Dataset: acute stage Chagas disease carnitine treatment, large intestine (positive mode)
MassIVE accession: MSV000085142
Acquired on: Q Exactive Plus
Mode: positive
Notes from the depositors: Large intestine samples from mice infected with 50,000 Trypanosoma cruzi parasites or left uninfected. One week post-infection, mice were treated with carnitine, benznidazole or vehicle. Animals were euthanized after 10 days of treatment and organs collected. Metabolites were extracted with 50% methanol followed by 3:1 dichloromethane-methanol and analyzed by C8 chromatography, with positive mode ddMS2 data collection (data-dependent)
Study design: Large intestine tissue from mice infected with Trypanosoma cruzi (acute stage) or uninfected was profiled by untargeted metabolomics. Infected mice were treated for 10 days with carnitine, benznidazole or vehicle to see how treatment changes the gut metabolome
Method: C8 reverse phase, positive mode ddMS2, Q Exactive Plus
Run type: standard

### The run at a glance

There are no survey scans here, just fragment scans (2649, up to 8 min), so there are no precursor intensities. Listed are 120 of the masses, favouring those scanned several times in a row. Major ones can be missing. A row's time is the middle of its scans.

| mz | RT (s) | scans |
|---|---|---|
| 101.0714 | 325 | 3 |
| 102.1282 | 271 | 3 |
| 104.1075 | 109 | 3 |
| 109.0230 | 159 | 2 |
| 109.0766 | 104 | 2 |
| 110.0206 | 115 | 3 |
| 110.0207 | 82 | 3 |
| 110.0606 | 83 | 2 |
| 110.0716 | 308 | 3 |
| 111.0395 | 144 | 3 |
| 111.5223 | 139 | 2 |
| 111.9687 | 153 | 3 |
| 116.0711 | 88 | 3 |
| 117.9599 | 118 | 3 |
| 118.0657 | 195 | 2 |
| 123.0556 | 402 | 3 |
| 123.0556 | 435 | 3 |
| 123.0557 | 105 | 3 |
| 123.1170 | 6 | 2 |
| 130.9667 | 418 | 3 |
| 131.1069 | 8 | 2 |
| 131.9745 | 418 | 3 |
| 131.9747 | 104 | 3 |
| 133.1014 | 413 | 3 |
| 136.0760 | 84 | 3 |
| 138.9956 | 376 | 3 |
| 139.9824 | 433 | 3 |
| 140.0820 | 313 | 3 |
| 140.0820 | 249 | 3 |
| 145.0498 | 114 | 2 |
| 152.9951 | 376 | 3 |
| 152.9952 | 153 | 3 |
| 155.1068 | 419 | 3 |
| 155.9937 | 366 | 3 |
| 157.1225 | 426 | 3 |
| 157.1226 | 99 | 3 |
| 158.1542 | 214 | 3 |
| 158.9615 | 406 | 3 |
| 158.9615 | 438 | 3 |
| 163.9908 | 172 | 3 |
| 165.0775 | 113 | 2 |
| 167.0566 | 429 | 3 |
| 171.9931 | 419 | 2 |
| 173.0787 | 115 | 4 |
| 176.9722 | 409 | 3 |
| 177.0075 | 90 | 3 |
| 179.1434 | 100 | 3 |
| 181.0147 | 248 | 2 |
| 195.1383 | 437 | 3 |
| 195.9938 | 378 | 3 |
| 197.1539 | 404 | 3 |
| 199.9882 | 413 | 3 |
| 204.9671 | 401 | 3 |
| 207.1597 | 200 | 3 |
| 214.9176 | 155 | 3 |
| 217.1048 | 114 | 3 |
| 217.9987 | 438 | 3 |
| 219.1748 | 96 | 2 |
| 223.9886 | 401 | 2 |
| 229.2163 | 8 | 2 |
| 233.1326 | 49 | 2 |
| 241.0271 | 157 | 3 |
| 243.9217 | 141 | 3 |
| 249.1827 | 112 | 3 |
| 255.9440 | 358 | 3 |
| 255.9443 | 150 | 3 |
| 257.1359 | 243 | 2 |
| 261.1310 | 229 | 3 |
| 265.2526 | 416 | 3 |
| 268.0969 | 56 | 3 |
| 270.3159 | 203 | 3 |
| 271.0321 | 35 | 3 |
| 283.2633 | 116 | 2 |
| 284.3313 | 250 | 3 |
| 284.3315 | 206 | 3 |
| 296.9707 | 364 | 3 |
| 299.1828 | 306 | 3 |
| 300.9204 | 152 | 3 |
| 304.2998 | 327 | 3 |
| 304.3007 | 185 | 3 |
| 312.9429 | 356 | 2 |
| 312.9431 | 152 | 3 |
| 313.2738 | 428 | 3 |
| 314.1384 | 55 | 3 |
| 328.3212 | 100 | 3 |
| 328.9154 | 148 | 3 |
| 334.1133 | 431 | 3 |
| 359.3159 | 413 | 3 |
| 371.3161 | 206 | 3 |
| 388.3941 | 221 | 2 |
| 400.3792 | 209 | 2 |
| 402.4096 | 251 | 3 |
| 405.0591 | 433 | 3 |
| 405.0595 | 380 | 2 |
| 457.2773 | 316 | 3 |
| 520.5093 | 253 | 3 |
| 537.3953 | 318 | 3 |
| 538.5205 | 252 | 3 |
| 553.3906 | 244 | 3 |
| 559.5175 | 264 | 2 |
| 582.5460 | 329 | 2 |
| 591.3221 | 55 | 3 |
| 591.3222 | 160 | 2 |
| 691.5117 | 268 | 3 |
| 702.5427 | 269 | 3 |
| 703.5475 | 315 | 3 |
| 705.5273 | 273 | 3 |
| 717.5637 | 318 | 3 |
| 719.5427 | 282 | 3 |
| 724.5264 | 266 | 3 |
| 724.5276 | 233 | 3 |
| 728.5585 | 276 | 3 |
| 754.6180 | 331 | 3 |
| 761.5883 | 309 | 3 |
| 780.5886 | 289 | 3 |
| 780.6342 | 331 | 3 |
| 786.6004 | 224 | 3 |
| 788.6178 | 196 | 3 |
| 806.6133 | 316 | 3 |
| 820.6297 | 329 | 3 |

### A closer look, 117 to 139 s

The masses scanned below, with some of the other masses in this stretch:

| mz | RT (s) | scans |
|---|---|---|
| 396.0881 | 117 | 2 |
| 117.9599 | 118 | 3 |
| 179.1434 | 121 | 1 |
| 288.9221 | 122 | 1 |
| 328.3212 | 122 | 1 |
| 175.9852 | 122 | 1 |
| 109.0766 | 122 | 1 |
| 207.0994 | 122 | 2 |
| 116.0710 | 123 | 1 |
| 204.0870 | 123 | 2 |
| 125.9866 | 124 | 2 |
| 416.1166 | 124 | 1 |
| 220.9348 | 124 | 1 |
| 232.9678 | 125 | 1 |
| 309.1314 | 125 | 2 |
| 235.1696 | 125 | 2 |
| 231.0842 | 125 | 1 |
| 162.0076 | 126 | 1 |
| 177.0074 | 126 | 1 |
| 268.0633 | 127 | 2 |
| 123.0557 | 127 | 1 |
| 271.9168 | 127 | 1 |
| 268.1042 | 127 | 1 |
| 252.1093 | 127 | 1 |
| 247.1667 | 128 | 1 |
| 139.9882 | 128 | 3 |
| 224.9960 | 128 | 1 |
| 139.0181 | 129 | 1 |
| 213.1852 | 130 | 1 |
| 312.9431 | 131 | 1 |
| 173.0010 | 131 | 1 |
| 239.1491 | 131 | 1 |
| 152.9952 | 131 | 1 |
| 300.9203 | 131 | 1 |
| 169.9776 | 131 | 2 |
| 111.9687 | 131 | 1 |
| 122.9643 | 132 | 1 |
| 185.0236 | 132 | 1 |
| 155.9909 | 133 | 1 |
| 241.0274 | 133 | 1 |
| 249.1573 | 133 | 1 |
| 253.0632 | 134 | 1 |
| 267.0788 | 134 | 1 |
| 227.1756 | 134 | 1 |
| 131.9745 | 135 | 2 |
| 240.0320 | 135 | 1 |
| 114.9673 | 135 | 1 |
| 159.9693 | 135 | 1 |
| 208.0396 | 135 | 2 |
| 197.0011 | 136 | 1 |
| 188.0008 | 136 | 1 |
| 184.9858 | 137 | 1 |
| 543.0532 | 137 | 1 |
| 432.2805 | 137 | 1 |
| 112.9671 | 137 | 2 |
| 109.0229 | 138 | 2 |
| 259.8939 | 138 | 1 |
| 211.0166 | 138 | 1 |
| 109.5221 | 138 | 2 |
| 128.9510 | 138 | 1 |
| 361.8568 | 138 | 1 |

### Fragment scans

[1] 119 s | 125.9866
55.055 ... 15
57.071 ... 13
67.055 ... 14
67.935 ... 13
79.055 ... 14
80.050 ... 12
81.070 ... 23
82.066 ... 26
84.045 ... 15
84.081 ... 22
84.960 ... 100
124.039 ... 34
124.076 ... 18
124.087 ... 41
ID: Formula: undetermined. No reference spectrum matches.

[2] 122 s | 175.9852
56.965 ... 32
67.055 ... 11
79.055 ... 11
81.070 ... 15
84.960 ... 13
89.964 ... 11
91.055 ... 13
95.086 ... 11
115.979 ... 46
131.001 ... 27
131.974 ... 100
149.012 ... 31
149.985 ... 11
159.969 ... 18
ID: Formula: undetermined. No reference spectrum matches.

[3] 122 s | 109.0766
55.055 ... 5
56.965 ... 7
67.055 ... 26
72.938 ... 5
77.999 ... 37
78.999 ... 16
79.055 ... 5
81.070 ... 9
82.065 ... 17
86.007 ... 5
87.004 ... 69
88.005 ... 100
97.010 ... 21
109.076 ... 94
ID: C6H9N2+; most likely C6H8N2 as [M+H]+. No structure assigned. Much of the strong signal is not assigned to this ion.

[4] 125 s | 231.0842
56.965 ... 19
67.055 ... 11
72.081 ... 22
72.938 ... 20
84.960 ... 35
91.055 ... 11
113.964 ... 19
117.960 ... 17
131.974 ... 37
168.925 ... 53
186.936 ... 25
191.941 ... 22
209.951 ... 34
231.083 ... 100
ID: Low-mass fragments fit 91.055 C7H7+, 72.081 C4H10N+, 67.055 C5H7+. Commonly read as 91.055 (benzyl or tropylium), though other structures fit. Formula: undetermined. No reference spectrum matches.

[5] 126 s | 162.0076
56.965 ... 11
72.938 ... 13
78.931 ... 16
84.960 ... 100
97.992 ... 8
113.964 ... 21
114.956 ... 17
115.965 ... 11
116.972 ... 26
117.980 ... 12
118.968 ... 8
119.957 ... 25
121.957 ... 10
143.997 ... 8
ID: Reads as inorganic or metal-containing ion.

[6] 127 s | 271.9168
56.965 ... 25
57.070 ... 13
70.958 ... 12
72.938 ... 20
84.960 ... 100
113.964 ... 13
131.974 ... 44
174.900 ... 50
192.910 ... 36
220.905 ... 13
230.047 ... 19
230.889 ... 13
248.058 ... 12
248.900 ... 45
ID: Reads as inorganic or metal-containing ion. A better scan would help confirm this.

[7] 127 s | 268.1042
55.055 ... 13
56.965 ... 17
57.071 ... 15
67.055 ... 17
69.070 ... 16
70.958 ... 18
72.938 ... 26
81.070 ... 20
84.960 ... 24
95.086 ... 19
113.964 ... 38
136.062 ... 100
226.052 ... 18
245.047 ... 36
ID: Best ion formula, uncertain: C10H14N5O4+. A better scan would help confirm this. Much of the strong signal is not assigned to this ion.

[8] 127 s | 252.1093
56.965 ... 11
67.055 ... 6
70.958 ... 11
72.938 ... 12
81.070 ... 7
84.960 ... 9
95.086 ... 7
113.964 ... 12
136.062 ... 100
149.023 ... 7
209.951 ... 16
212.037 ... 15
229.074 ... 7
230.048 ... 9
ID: Best ion formula, uncertain: C10H14N5O3+.
Assigned peaks:
67.055 C5H7+
81.070 C6H9+
95.086 C7H11+
136.062 C5H6N5+
Chance of each structure for C10H13N5O3 [M+H]+:
10% cordycepin, Nc1ncnc2c1ncn2C1OC(CO)CC1O
5% Oxetanocin A, Nc1ncnc2c1ncn2C1OC(CO)C1CO
85% other

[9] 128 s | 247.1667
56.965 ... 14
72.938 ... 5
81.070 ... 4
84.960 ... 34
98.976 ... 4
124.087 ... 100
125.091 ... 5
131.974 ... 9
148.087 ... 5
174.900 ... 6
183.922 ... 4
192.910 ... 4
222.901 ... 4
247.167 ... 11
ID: Composition C12H19N6+; not identified further.
Assigned peaks:
81.070 C6H9+
124.087 C6H10N3+
148.087 C8H10N3+ loss of C4H9N3
247.167 C12H19N6+ precursor

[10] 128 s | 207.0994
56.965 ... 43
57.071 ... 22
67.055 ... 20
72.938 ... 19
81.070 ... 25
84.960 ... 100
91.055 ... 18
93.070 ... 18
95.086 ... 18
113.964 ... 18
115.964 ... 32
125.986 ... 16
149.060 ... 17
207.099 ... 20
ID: Low-mass fragments fit 95.086 C7H11+, 93.070 C7H9+, 81.070 C6H9+, 67.055 C5H7+, 57.071 C4H9+. Formula: undetermined. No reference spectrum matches.

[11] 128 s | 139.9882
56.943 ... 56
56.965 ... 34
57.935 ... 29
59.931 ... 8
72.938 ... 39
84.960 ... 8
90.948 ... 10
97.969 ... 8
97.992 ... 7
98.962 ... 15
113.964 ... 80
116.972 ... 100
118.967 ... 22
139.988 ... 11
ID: Reads as inorganic or metal-containing ion.

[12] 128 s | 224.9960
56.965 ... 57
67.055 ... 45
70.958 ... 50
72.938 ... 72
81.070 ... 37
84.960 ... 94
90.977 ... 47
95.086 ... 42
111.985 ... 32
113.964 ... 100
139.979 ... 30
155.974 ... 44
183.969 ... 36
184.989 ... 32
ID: Formula: undetermined. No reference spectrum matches.

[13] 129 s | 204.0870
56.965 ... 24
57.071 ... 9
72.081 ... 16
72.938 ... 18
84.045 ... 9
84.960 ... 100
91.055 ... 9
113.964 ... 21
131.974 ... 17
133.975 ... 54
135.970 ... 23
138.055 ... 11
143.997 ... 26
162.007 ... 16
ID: Best ion formula, uncertain: C8H14NO5+. A better scan would help confirm this. Much of the strong signal is not assigned to this ion.

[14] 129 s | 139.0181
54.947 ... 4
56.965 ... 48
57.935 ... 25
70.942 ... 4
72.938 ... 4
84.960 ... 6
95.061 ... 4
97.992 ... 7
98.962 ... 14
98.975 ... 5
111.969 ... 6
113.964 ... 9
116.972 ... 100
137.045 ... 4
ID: Reads as inorganic or metal-containing ion.

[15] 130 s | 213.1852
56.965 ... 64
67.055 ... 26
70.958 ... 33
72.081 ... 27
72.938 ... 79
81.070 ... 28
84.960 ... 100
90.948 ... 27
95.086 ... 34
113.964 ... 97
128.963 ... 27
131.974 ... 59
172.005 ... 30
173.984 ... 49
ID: Low-mass fragments fit 95.086 C7H11+, 81.070 C6H9+, 67.055 C5H7+. Formula: undetermined. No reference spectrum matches.

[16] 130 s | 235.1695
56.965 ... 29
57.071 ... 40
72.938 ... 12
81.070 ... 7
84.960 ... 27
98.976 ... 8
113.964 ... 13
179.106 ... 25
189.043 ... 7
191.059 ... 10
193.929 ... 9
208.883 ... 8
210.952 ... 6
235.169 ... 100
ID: Composition C15H23O2+; not identified further.

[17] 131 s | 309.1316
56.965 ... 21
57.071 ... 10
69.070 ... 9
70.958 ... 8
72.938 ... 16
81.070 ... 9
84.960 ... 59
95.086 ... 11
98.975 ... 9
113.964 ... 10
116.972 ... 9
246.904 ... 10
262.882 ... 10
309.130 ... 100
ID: Low-mass fragments fit 95.086 C7H11+, 81.070 C6H9+, 69.070 C5H9+, 57.071 C4H9+. Formula: undetermined. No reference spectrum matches.

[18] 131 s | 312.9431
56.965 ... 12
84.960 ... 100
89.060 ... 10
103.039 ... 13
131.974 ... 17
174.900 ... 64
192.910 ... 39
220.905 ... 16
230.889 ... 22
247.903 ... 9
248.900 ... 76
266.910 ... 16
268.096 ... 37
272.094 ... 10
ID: Reads as inorganic or metal-containing ion. A better scan would help confirm this.

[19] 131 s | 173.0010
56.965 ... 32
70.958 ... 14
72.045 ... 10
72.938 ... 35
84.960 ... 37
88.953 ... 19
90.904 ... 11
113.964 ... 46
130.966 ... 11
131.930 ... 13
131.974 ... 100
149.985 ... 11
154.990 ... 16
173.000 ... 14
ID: Reads as inorganic or metal-containing ion.

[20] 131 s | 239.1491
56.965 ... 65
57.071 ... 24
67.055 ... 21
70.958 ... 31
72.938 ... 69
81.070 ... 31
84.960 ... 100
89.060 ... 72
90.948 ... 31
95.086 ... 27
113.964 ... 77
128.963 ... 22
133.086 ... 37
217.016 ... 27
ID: Low-mass fragments fit 89.060 C4H9O2+, 57.071 C4H9+. Commonly read as 89.060 (polyethylene glycol unit), though other structures fit. Formula: undetermined. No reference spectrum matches.

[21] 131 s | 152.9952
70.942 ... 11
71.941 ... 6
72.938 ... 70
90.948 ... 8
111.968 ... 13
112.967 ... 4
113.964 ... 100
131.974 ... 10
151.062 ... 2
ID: Reads as inorganic or metal-containing ion.

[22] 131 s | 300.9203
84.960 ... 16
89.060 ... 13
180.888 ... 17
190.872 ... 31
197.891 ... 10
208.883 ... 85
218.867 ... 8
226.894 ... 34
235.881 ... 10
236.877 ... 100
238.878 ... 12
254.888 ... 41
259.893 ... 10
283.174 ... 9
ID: Reads as inorganic or metal-containing ion.

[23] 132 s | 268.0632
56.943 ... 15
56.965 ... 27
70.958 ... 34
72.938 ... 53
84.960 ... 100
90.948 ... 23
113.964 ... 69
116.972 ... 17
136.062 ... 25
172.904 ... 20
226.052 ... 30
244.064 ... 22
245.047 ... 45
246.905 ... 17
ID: Best ion formula, uncertain: C4H18N3O6S2+. This ion alone may not settle the call. Much of the strong signal is not assigned to this ion.

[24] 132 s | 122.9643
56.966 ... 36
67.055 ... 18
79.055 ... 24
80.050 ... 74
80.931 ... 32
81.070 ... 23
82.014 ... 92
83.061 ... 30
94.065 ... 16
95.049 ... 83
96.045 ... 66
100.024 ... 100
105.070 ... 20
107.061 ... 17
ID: Formula: undetermined. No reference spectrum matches.

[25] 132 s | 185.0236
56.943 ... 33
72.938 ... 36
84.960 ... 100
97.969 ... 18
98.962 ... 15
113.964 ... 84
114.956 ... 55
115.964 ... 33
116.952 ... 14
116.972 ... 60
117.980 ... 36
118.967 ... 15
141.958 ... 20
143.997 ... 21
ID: Reads as inorganic or metal-containing ion.

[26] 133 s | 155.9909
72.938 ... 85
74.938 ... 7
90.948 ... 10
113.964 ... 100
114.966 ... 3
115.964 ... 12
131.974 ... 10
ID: Reads as inorganic or metal-containing ion.

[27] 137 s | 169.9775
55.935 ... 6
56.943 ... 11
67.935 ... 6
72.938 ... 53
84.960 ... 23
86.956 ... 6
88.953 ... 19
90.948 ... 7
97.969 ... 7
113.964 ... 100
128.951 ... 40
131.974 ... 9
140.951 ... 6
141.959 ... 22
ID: Best ion formula, uncertain: C4H6Cl2NO2+. This ion alone may not settle the call.
Assigned peaks:
84.960 CH3Cl2+ loss of C3H3NO2
128.951 C2H3Cl2O2+ loss of C2H3N
140.951 C3H3Cl2O2+ loss of CH3N

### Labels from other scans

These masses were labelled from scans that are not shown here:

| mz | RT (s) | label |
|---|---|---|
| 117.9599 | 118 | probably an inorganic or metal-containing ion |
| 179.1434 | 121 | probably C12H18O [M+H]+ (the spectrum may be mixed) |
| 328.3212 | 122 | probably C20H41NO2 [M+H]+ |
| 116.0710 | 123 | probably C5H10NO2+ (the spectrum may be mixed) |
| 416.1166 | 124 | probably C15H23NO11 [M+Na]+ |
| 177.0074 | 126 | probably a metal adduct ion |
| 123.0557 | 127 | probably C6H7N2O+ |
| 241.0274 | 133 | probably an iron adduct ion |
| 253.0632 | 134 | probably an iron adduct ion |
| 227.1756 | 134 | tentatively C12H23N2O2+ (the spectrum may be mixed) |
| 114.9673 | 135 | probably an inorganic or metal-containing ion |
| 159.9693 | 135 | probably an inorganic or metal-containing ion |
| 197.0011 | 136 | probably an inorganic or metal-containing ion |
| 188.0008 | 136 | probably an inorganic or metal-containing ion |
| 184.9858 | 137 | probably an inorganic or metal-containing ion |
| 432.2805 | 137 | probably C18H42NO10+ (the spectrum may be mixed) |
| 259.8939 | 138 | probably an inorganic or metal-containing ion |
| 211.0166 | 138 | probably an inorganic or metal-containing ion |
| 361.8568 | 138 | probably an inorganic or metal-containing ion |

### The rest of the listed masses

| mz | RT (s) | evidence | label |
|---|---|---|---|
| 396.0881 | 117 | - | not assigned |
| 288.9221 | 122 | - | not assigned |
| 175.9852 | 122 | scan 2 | not assigned |
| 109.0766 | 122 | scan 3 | probably C6H8N2 [M+H]+ (the spectrum may be mixed) |
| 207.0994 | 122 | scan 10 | not assigned |
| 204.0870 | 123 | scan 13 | tentatively C8H14NO5+ (the spectrum may be mixed) |
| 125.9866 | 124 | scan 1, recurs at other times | not assigned (perhaps background, or a peak's tail) |
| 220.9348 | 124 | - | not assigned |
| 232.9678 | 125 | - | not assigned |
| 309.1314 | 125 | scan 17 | not assigned |
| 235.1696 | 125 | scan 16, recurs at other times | probably C15H23O2+ (perhaps background, or a peak's tail) |
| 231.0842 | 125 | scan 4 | not assigned |
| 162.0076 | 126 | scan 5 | probably an inorganic or metal-containing ion |
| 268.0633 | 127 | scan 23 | tentatively C4H18N3O6S2+ (the spectrum may be mixed) |
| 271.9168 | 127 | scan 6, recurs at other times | probably an inorganic or metal-containing ion (perhaps background, or a peak's tail) |
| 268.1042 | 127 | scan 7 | tentatively C10H14N5O4+ (the spectrum may be mixed) |
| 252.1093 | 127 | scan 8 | tentatively C10H14N5O3+ |
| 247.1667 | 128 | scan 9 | C12H19N6+ |
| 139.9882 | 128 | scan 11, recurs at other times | probably an inorganic or metal-containing ion (perhaps background, or a peak's tail) |
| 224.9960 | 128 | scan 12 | not assigned |
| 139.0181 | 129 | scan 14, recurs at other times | probably an inorganic or metal-containing ion (perhaps background, or a peak's tail) |
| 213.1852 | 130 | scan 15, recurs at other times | not assigned (perhaps background, or a peak's tail) |
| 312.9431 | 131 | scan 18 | probably an inorganic or metal-containing ion |
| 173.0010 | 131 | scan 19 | probably an inorganic or metal-containing ion |
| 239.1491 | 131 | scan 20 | not assigned |
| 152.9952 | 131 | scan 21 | probably an inorganic or metal-containing ion |
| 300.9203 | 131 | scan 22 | probably an inorganic or metal-containing ion |
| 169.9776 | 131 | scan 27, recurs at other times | tentatively C4H6Cl2NO2+ (perhaps background, or a peak's tail) |
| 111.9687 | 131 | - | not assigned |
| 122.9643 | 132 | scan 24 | not assigned |
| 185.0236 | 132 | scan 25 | probably an inorganic or metal-containing ion |
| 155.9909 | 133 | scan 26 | probably an inorganic or metal-containing ion |
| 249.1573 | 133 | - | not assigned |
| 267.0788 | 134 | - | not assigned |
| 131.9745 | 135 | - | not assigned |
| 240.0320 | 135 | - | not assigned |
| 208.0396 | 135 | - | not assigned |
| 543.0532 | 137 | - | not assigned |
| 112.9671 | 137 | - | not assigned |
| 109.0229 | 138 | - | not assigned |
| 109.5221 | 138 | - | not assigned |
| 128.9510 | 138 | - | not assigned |